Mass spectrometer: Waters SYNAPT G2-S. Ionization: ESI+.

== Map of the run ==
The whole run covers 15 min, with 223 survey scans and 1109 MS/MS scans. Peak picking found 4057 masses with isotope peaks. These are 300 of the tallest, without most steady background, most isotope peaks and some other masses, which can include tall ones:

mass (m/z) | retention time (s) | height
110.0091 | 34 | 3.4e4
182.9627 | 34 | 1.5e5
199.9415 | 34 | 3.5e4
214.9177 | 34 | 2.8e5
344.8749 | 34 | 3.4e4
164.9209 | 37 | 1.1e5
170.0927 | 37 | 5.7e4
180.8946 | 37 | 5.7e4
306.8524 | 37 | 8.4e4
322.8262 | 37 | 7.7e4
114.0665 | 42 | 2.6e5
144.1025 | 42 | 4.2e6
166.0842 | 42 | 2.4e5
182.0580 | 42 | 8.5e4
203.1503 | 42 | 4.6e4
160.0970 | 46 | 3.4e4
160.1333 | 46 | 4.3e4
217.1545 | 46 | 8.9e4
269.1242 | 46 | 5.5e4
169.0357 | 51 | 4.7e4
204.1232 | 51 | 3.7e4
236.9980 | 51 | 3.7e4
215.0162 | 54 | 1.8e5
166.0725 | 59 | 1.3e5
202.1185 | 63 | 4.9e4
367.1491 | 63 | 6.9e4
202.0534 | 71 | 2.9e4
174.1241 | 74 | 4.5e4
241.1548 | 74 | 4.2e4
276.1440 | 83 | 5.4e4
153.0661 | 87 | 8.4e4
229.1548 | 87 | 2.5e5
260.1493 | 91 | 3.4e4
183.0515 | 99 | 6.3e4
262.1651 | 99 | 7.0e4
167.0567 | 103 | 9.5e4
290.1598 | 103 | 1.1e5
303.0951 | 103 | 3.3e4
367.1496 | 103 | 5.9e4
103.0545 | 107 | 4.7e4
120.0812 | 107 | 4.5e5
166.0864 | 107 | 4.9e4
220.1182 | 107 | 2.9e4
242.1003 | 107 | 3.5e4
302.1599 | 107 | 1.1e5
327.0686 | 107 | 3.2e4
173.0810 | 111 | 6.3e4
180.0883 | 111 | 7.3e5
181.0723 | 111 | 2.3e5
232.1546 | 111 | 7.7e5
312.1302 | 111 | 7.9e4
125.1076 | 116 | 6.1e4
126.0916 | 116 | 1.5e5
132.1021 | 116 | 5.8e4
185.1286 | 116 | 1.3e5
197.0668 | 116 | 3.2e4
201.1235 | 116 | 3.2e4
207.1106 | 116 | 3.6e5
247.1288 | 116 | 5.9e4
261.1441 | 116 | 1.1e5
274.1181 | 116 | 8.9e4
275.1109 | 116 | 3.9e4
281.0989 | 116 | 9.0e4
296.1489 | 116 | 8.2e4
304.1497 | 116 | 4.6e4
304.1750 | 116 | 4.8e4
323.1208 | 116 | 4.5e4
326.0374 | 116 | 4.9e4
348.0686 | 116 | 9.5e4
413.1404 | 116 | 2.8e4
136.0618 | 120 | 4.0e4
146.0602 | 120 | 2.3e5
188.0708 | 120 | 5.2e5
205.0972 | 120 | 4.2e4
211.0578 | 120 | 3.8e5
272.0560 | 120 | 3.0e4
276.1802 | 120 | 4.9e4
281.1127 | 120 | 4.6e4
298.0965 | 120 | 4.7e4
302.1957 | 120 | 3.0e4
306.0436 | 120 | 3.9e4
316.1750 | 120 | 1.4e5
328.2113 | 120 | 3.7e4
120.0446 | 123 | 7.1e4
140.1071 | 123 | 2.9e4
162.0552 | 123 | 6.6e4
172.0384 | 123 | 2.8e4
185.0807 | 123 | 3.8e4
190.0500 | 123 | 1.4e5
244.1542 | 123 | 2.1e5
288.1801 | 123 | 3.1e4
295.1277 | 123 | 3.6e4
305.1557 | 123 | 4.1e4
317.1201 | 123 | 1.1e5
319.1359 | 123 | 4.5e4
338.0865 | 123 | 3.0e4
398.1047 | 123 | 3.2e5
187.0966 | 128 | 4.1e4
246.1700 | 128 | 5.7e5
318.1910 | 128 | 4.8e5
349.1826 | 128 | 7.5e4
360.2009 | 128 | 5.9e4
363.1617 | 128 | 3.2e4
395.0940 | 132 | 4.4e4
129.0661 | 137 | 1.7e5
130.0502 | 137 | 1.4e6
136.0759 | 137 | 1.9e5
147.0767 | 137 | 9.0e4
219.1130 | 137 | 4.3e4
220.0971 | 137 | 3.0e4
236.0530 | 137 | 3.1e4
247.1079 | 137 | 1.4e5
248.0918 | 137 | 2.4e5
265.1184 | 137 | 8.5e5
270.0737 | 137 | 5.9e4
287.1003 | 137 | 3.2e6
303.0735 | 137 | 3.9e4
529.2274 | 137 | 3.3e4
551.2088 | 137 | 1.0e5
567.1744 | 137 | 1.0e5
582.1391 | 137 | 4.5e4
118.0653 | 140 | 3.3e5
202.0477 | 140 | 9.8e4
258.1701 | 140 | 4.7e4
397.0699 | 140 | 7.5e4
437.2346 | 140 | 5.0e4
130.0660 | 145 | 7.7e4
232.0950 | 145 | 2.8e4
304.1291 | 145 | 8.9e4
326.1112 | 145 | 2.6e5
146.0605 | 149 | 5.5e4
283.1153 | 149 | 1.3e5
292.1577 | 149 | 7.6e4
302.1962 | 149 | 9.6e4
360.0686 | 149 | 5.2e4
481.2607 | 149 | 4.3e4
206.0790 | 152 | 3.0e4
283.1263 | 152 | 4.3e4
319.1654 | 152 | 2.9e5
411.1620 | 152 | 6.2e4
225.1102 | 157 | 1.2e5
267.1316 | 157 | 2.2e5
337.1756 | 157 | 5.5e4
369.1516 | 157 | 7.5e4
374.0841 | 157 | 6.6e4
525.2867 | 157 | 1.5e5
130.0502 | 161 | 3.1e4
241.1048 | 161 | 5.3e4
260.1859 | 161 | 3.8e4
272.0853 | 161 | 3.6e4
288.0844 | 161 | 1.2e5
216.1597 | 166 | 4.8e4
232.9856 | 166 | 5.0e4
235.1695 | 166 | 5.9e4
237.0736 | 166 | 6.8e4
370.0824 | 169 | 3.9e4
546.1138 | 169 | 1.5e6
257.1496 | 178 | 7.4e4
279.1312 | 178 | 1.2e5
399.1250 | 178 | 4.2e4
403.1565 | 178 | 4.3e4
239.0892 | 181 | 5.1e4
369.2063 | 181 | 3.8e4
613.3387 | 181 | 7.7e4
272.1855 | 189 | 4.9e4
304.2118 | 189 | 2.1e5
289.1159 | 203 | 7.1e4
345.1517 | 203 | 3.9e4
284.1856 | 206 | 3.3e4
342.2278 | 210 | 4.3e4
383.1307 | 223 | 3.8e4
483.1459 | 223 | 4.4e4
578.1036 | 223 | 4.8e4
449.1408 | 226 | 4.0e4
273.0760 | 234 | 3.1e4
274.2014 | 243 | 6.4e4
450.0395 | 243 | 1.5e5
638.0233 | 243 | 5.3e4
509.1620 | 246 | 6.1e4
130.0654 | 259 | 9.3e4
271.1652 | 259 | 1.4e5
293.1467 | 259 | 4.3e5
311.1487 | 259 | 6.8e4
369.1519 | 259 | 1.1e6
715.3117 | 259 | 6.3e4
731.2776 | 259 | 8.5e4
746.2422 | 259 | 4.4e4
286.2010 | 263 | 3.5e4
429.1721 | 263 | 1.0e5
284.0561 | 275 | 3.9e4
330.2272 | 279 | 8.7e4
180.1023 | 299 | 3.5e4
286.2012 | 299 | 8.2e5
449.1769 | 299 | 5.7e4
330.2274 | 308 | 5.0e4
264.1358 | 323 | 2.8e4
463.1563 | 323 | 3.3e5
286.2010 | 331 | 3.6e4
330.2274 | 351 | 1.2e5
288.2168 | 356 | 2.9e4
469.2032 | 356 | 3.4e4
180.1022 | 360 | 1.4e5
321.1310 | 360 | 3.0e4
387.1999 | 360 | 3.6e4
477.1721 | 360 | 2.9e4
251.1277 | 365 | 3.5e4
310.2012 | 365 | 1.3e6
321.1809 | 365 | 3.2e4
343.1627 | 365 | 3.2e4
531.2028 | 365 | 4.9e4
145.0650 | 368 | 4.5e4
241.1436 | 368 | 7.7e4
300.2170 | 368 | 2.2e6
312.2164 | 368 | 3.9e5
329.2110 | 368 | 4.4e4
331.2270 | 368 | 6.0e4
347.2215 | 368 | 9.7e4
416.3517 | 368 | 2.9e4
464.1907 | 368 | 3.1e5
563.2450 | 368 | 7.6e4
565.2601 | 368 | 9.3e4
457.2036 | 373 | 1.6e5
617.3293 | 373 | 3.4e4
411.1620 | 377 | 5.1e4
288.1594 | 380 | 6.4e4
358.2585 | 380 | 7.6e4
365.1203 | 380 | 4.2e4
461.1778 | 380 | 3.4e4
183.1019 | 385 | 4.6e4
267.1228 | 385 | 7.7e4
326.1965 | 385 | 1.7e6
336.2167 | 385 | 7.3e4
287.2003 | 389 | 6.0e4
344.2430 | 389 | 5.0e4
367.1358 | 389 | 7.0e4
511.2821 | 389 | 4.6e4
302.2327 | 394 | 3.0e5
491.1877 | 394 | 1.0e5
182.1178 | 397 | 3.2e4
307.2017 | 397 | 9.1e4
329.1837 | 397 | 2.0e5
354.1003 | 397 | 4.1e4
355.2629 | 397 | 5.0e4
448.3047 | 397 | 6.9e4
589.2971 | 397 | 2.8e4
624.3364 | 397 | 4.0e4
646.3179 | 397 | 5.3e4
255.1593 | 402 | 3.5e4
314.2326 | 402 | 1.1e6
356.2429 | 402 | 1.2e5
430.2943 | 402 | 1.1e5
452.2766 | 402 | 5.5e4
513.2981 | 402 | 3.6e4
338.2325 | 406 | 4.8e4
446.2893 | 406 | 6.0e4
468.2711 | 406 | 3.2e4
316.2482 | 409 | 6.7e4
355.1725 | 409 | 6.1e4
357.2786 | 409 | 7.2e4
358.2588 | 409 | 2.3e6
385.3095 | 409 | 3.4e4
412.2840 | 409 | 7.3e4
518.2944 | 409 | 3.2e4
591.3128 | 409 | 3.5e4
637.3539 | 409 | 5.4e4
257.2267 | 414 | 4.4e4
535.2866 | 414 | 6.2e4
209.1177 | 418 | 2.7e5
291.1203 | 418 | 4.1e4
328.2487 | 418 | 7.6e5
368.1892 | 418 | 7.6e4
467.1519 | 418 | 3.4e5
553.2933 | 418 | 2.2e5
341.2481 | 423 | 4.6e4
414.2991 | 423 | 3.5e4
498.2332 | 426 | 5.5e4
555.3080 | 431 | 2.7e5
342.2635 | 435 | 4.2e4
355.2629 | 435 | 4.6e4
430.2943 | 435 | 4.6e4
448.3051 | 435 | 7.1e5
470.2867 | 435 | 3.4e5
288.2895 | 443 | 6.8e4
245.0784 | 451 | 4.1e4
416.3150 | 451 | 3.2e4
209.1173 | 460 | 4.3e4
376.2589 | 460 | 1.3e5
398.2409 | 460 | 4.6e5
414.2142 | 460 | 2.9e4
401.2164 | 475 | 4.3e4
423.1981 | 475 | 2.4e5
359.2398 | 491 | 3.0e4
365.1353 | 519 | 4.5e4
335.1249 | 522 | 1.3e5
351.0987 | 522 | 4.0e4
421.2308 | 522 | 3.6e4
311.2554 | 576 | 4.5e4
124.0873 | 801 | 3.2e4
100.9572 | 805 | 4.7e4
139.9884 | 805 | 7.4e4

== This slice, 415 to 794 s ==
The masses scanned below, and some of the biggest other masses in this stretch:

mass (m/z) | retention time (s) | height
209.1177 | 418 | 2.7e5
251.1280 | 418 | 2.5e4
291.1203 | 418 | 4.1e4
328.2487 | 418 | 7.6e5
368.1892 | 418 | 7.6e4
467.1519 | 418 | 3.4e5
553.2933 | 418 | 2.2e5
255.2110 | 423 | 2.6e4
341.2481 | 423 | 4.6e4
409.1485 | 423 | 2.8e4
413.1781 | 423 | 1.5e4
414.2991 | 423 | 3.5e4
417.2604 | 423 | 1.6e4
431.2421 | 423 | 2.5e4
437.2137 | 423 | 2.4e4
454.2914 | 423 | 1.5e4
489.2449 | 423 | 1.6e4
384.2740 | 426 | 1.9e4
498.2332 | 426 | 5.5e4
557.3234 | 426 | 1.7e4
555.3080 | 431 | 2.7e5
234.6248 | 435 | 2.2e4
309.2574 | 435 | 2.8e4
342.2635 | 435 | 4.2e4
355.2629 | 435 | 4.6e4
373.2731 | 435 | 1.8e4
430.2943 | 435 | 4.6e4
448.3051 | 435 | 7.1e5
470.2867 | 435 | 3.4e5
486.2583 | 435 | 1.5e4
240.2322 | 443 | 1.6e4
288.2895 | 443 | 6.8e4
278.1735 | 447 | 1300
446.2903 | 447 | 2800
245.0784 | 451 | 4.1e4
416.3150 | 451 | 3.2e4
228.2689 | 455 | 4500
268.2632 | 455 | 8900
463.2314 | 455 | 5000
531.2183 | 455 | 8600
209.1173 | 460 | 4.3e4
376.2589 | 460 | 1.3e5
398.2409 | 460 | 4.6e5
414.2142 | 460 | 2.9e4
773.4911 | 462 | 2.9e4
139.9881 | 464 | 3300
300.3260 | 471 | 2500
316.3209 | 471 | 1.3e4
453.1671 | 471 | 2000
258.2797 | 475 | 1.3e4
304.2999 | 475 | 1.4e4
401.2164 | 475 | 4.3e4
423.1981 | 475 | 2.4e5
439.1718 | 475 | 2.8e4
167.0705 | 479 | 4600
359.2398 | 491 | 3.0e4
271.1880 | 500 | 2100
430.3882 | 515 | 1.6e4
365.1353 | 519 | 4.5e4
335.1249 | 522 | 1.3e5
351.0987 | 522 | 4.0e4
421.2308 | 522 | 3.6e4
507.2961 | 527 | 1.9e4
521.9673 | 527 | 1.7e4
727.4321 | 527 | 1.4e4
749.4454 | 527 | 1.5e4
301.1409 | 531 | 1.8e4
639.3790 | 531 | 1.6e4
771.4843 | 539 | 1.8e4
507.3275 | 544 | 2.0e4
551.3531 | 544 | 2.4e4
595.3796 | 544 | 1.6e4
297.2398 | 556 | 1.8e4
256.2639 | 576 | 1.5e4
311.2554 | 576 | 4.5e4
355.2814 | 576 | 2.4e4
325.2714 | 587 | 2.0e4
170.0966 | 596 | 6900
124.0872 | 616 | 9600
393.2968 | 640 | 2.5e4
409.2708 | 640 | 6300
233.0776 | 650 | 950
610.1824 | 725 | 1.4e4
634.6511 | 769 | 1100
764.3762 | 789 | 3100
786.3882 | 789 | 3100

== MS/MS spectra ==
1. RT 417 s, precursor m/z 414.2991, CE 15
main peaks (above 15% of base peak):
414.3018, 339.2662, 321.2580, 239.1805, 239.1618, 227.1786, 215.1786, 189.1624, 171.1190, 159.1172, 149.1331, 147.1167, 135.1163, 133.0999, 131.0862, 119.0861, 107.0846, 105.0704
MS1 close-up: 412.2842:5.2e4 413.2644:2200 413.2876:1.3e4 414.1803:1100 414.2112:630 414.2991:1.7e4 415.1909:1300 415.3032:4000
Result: Ion formula probably C26H40NO3+. Estimated probability 0.85.
Annotated peaks:
  414.3018 precursor
  339.2662 C24H35O+ loss of C2H5NO2
  321.2580 C24H33+ loss of C2H7NO3
  239.1805 C18H23+ loss of C8H17NO3
  227.1786 C17H23+ loss of C9H17NO3
  215.1786 C16H23+ loss of C10H17NO3
  189.1624 C14H21+
  159.1172 C12H15+
  149.1331 C11H17+
  147.1167 C11H15+
  135.1163 C10H15+
  133.0999 C10H13+
  131.0862 C10H11+
  119.0861 C9H11+
  107.0846 C8H11+
  105.0704 C8H9+

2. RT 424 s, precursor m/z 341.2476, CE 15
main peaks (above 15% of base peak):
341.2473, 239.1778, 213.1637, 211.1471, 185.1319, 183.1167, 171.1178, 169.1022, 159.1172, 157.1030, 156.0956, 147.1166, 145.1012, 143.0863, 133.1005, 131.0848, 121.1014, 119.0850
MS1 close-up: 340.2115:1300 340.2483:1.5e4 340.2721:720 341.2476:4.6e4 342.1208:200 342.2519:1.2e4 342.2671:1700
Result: Composition C23H33O2+; not identified further. Estimated probability 0.98.
Annotated peaks:
  341.2473 precursor
  239.1778 C18H23+ loss of C5H10O2
  213.1637 C16H21+ loss of C7H12O2
  211.1471 C16H19+ loss of C7H14O2
  185.1319 C14H17+ loss of C9H16O2
  183.1167 C14H15+ loss of C9H18O2
  171.1178 C13H15+ loss of C10H18O2
  169.1022 C13H13+ loss of C10H20O2
  159.1172 C12H15+ loss of C11H18O2
  147.1166 C11H15+ loss of C12H18O2
  145.1012 C11H13+ loss of C12H20O2
  143.0863 C11H11+ loss of C12H22O2
  133.1005 C10H13+
  131.0848 C10H11+
  121.1014 C9H13+
  119.0850 C9H11+
Chance of each structure for C23H36O4 [M+H-2H2O]+:
  0.46 Nor-3k, 7a-COOH, CC(CC(=O)O)C1CCC2C3C(O)CC4CC(=O)CCC4(C)C3CCC12C
  0.15 CC(CC(=O)O)C1CCC2C3C=CC4CC(O)CCC4(C)C3CC(O)C12C
  0.39 something else

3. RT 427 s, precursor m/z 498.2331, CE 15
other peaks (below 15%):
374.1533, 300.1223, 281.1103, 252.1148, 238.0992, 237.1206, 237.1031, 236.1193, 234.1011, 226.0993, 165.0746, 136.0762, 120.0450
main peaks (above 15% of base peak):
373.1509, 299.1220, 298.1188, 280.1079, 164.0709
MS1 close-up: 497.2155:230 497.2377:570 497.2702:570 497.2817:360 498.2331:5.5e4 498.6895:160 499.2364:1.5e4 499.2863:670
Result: Ion formula probably C25H32N5O6+. Estimated probability 0.51.
Annotated peaks:
  373.1509 C18H21N4O5+ loss of C7H11NO
  298.1188 C16H16N3O3+
  280.1079 C16H14N3O2+
  237.1031 C15H13N2O+
  236.1193 C15H14N3+
  164.0709 C9H10NO2+
  136.0762 C8H10NO+

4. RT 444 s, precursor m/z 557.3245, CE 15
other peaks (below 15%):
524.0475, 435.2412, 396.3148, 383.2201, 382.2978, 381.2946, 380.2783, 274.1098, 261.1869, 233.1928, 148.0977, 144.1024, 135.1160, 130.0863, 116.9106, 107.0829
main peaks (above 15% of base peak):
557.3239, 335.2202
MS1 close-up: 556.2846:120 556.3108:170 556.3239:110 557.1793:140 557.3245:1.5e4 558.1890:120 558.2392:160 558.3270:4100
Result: Mass differences fit C6H8O6 to 381.2946.

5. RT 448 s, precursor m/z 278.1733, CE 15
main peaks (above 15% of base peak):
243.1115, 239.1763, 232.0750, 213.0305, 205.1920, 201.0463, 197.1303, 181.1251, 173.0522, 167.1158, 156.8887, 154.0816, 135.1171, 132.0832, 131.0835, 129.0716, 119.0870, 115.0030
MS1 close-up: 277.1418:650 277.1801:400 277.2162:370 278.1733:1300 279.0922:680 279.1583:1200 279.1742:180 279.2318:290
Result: Fragments with one fitting formula: 135.1171 C10H15+. The spectrum may be mixed.

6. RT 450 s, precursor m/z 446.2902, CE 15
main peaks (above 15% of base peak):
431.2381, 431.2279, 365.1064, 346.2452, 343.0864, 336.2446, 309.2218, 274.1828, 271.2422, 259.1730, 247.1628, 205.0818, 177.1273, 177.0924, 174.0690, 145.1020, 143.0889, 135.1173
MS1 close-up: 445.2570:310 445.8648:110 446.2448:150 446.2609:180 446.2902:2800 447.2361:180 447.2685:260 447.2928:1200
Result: Fragments with one fitting formula: 145.1020 C11H13+, 135.1173 C10H15+.

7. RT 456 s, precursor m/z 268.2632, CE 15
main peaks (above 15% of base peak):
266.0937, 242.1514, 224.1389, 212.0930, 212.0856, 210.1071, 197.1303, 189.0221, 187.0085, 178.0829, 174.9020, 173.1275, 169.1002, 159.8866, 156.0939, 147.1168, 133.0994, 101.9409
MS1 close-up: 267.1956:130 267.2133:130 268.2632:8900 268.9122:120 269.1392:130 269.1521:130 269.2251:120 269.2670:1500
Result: Ion formula probably C17H34NO+. This ion alone may not settle the call. Some main peaks are unassigned, so the spectrum may be mixed.

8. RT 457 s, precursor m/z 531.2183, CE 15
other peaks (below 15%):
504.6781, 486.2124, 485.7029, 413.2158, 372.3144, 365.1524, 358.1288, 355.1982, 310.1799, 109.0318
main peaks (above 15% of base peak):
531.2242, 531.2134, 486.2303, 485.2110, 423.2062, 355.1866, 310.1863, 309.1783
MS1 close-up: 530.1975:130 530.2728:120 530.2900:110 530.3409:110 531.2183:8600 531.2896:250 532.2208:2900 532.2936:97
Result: Ion formula probably C26H36NaO10+. This scan alone may not settle the call.

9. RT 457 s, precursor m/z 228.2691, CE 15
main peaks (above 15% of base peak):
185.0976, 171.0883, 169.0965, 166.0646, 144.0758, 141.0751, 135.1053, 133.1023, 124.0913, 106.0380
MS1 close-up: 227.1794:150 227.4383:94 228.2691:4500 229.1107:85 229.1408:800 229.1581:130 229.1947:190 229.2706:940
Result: Ion formula probably C15H34N+. This scan alone may not settle the call. Some main peaks are unassigned, so the spectrum may be mixed.

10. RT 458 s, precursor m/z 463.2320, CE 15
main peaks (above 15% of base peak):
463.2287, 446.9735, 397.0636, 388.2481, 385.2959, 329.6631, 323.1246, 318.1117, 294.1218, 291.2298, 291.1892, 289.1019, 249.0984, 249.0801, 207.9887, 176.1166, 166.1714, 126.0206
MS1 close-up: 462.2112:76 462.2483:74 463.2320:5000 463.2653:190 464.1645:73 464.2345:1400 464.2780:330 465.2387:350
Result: Ion formula probably C25H35O8+. This scan alone may not settle the call. Some main peaks are unassigned, so the spectrum may be mixed.

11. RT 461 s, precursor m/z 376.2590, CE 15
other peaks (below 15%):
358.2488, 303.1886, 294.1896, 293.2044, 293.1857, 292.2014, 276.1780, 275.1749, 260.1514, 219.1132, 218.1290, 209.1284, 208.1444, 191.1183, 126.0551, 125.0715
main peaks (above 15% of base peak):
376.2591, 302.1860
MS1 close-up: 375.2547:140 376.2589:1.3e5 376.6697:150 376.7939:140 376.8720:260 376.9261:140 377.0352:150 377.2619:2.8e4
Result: [M+H]+ of C21H33N3O3, probably CC(C)(C)C(=O)Nc1cc(NC(=O)C(C)(C)C)cc(NC(=O)C(C)(C)C)c1. Estimated probability 0.70. Class: Benzene and substituted derivatives.
Annotated peaks:
  376.2591 precursor
  358.2488 C21H32N3O2+ loss of H2O
  302.1860 C17H24N3O2+ loss of C4H10O
  293.1857 C16H25N2O3+ loss of C5H9N
  292.2014 C16H26N3O2+ (piece *Nc1cc(NC(=O)C(C)(C)C)cc(NC(=O)C(C)(C)C)c1)
  275.1749 C16H23N2O2+ (piece *c1cc(NC(=O)C(C)(C)C)cc(NC(=O)C(C)(C)C)c1)
  219.1132 C12H15N2O2+ loss of C9H19NO
  218.1290 C12H16N3O+ loss of C9H18O2
  209.1284 C11H17N2O2+ loss of C10H17NO
  208.1444 C11H18N3O+ loss of C10H16O2
  191.1183 C11H15N2O+ loss of C10H19NO2
  126.0551 C6H8NO2+
  125.0715 C6H9N2O+
Chance of each structure for C21H33N3O3 [M+H]+:
  0.70 CC(C)(C)C(=O)Nc1cc(NC(=O)C(C)(C)C)cc(NC(=O)C(C)(C)C)c1
  0.30 something else

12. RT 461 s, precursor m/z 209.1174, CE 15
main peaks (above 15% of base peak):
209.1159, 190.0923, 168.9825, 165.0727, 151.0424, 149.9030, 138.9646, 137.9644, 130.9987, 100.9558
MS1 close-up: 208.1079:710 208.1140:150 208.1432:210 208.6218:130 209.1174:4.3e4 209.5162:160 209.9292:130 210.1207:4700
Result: Ion formula probably C12H17O3+. This scan alone may not settle the call. Some main peaks are unassigned, so the spectrum may be mixed.

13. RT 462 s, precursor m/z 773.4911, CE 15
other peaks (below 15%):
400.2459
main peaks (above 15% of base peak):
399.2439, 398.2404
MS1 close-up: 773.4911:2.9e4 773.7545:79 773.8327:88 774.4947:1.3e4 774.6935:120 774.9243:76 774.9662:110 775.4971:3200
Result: Ion formula probably C42H66N6NaO6+. Estimated probability 0.53.

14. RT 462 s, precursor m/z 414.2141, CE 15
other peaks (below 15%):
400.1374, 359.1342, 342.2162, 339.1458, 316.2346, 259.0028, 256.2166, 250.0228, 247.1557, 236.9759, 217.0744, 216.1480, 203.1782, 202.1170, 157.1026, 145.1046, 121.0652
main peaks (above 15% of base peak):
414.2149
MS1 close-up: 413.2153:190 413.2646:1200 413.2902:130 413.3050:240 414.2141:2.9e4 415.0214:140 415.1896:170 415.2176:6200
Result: Comes out with scan 11, and the two masses fit one molecule, C21H33N3O3, as [M+H]+ there and [M+K]+ here. The ion is then C21H33KN3O3+.

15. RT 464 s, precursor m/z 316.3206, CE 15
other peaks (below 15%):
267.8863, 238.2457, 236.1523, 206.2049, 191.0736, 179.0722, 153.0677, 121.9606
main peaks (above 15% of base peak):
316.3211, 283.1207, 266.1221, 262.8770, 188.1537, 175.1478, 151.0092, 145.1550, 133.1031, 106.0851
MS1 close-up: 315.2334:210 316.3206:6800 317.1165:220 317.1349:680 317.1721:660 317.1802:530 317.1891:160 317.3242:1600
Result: Ion formula probably C19H42NO2+. This scan alone may not settle the call. Some main peaks are unassigned, so the spectrum may be mixed.

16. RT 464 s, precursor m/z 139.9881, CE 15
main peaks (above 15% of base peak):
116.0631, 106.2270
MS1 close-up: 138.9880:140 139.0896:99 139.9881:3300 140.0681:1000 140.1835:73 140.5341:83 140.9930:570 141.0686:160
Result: Likely inorganic or metal-containing ion. This scan alone may not settle the call. Estimated probability 0.78.

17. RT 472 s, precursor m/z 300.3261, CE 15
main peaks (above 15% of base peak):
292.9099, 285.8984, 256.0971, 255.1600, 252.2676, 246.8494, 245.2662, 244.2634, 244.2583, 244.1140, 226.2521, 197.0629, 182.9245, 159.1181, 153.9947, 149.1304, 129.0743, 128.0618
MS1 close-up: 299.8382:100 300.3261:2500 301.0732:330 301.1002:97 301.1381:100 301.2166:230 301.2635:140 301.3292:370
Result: Mass differences fit C4H8 to 244.2634.

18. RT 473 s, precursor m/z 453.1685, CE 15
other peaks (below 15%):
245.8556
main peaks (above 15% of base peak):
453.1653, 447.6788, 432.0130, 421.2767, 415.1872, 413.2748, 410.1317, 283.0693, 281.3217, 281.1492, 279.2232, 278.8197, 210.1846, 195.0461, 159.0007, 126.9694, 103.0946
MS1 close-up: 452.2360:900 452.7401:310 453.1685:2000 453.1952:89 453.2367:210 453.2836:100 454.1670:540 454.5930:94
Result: No confident match or formula.

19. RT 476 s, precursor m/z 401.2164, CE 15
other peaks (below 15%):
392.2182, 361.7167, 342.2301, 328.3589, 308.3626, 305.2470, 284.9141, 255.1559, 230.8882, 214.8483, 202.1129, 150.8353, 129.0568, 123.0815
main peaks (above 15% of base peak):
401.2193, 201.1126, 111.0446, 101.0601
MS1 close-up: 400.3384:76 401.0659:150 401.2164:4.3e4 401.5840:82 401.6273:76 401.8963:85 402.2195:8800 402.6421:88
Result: Ion formula probably C20H33O8+. Estimated probability 0.65.
Annotated peaks:
  401.2193 precursor
  201.1126 C10H17O4+
  123.0815 C8H11O+
  111.0446 C6H7O2+
  101.0601 C5H9O2+

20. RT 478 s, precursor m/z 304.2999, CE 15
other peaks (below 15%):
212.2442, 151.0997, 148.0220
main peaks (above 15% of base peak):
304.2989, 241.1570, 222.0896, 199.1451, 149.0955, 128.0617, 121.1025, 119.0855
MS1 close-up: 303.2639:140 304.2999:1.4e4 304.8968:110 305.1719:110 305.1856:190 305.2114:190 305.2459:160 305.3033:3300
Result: Ion formula probably C21H38N+. This scan alone may not settle the call. Some main peaks are unassigned, so the spectrum may be mixed.

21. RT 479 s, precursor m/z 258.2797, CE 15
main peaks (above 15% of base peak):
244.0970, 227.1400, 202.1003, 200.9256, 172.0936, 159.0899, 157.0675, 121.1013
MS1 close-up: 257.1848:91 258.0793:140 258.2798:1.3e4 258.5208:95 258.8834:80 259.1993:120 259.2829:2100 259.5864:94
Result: Ion formula probably C16H36NO+. This scan alone may not settle the call. Some main peaks are unassigned, so the spectrum may be mixed.

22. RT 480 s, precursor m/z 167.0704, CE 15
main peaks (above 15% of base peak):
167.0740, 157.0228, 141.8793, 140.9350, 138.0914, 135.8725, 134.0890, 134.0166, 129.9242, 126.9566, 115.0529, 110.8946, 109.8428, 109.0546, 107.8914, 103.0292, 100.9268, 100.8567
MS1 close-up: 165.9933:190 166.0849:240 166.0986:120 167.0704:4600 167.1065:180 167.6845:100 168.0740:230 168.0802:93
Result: Composition C9H11O3+; not identified further. This scan alone may not settle the call. Some main peaks are unassigned, so the spectrum may be mixed.

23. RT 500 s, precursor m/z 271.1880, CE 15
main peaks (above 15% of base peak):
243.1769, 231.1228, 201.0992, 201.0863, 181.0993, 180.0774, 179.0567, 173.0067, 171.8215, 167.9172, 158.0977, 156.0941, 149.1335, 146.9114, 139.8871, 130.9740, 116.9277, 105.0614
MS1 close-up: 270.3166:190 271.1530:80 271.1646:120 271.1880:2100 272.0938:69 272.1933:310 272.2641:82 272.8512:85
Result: Unassigned.

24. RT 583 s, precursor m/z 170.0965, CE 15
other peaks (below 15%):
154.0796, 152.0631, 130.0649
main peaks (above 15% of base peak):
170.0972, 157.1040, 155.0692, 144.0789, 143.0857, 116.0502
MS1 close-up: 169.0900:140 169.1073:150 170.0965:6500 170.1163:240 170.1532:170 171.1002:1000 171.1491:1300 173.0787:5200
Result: Ion formula probably C12H12N+.

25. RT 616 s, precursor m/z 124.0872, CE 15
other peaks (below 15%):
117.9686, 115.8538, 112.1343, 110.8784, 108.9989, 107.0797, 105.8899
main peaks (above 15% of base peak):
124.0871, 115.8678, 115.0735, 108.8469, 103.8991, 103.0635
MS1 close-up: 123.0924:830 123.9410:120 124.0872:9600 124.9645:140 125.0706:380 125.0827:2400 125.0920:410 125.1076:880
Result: Composition C6H10N3+; not identified further. This scan alone may not settle the call. Some main peaks are unassigned, so the spectrum may be mixed.

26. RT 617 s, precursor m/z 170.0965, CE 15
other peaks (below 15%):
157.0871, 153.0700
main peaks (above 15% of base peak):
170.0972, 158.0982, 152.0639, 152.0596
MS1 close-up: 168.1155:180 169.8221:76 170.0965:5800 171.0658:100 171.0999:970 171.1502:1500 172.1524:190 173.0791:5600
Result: Ion formula probably C12H12N+. This scan alone may not settle the call.

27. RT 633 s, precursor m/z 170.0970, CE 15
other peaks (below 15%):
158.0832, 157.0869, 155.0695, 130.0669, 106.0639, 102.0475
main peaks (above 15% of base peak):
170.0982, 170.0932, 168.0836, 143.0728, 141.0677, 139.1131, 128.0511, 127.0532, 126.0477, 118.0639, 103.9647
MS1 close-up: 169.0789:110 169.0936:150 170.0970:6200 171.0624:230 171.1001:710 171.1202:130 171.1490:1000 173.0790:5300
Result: Ion formula probably C12H12N+.

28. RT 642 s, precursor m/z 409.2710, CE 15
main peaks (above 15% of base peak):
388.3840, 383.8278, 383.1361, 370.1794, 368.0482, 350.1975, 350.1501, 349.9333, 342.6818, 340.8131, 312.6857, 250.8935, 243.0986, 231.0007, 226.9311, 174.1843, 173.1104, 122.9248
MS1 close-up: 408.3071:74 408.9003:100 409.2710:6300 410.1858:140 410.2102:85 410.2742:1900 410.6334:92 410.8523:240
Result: Mass differences fit C3H9N to 350.1975. Fragments with one fitting formula: 174.1843 C10H24NO+.

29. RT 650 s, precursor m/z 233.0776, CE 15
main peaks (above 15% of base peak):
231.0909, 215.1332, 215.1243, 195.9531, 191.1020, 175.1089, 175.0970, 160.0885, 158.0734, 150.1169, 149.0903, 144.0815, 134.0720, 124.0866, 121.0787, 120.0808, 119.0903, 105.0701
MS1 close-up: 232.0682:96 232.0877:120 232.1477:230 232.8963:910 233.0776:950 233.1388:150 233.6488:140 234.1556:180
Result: Fragments with one fitting formula: 105.0701 C8H9+. The spectrum may be mixed.

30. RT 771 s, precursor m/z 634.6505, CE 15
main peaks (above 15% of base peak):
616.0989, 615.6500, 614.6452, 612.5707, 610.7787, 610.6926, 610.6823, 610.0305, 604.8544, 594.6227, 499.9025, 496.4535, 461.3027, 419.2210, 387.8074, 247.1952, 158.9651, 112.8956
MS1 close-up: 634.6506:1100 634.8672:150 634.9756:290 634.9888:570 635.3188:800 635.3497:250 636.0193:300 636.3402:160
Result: Mass differences fit HF to 614.6452. The spectrum may be mixed.

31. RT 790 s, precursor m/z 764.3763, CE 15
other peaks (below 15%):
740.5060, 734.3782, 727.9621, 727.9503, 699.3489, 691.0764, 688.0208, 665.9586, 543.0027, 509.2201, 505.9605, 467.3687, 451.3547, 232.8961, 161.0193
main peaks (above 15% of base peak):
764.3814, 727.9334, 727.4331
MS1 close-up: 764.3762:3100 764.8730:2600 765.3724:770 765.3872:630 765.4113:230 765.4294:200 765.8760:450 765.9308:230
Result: Likely multiply charged ion. This ion alone may not settle the call. Estimated probability 0.90. The spectrum may be mixed.

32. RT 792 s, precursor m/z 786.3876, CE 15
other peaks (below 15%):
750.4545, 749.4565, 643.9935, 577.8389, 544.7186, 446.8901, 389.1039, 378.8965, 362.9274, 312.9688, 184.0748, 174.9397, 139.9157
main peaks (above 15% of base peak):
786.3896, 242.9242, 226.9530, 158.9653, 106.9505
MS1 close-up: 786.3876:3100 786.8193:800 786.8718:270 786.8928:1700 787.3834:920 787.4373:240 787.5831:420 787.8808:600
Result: Likely multiply charged ion. This ion alone may not settle the call. Estimated probability 0.90. The spectrum may be mixed.

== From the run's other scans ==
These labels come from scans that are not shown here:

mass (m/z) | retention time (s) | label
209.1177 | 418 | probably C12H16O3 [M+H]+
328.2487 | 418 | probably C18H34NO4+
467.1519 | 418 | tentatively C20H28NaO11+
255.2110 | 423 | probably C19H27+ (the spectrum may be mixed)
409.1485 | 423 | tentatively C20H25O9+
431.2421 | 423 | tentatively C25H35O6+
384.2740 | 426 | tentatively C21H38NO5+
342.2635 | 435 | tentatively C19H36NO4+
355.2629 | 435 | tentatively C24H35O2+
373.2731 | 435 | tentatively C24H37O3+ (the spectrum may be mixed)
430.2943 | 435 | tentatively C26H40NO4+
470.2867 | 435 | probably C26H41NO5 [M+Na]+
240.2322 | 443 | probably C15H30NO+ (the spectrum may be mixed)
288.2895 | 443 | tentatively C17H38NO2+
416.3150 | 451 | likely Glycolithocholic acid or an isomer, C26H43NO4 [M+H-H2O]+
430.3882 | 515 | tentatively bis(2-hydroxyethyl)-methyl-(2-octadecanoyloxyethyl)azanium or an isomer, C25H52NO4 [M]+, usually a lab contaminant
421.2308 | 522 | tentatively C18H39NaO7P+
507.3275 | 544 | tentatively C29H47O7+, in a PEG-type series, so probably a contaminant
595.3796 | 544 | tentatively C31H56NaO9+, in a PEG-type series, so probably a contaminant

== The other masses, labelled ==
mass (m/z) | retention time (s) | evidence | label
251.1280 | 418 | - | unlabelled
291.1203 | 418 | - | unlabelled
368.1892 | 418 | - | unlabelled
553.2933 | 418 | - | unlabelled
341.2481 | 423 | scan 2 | C23H33O2+
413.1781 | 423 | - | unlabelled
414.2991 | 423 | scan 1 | tentatively C26H40NO3+
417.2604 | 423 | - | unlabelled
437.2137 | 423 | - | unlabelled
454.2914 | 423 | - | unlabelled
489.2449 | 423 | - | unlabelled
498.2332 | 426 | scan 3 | tentatively C25H32N5O6+
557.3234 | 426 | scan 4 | unlabelled
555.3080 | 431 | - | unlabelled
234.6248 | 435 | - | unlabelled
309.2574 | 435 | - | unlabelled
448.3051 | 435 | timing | probably [M+H]+ of the molecule that gives 470.2867 (C26H41NO5)
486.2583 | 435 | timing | probably [M+K]+ of the molecule that gives 470.2867 (C26H41NO5)
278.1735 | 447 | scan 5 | unlabelled
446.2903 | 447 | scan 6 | unlabelled
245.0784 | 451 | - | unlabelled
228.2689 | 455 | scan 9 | tentatively C15H34N+ (the spectrum may be mixed)
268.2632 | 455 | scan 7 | tentatively C17H34NO+ (the spectrum may be mixed)
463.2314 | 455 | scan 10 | tentatively C25H35O8+ (the spectrum may be mixed)
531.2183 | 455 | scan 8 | tentatively C26H36NaO10+
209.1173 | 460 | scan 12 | tentatively C12H17O3+ (the spectrum may be mixed)
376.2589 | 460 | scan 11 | likely CC(C)(C)C(=O)Nc1cc(NC(=O)C(C)(C)C)cc(NC(=O)C(C)(C)C)c1, C21H33N3O3 [M+H]+, usually a lab contaminant
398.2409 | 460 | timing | probably [M+Na]+ of the molecule that gives 376.2589 (C21H33N3O3), usually a lab contaminant
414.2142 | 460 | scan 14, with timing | probably [M+K]+ of the molecule that gives 376.2589 (C21H33N3O3), usually a lab contaminant
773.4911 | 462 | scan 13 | tentatively C42H66N6NaO6+
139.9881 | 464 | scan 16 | probably an inorganic or metal-containing ion
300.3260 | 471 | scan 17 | unlabelled
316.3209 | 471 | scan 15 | tentatively C19H42NO2+ (the spectrum may be mixed)
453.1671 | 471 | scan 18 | unlabelled
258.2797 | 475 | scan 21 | tentatively C16H36NO+ (the spectrum may be mixed)
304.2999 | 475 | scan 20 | tentatively C21H38N+ (the spectrum may be mixed)
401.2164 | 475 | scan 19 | tentatively C20H33O8+, which with 423.1981 and 439.1718 fits [M+H]+ of C20H32O8
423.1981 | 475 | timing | probably [M+Na]+ of the molecule that gives 401.2164 (tentatively C20H32O8)
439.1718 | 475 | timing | probably [M+K]+ of the molecule that gives 401.2164 (tentatively C20H32O8)
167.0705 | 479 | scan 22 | probably C9H11O3+ (the spectrum may be mixed)
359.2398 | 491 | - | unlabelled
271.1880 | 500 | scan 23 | unlabelled
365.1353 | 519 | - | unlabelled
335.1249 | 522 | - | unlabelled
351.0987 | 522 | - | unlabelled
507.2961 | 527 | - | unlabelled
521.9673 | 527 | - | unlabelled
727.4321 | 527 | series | probably an ethoxylated polymer, in a series 44.026 Da apart in neutral mass
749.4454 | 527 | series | probably an ethoxylated polymer, in a series 44.026 Da apart in neutral mass
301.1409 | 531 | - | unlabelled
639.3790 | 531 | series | probably an ethoxylated polymer, in a series 44.026 Da apart in neutral mass
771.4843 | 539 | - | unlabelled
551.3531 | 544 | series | probably an ethoxylated polymer, in a series 44.026 Da apart in neutral mass
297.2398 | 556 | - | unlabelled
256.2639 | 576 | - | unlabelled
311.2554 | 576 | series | probably an ethoxylated polymer, in a series 44.026 Da apart in neutral mass
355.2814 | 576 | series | probably an ethoxylated polymer, in a series 44.026 Da apart in neutral mass
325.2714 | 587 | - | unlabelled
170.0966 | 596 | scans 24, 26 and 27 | tentatively C12H12N+
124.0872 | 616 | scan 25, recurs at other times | probably C6H10N3+ (the spectrum may be mixed) (perhaps background, or a peak's tail)
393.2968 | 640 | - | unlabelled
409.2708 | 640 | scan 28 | unlabelled
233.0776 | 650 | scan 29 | unlabelled
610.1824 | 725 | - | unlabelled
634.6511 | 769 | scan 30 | unlabelled
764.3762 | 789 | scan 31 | probably a multiply charged ion
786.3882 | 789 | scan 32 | probably a multiply charged ion

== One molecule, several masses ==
- At 435 s, 3 masses probably come from one molecule, C26H41NO5: 470.2867 [M+Na]+, 448.3051 [M+H]+ and 486.2583 [M+K]+.
- At 460 s, 3 masses probably come from one molecule, likely CC(C)(C)C(=O)Nc1cc(NC(=O)C(C)(C)C)cc(NC(=O)C(C)(C)C)c1 (C21H33N3O3), usually a lab contaminant: 376.2589 [M+H]+, 398.2409 [M+Na]+ and 414.2142 [M+K]+.
- At 475 s, 3 masses probably come from one molecule, C20H32O8: 401.2164 [M+H]+, 423.1981 [M+Na]+ and 439.1718 [M+K]+.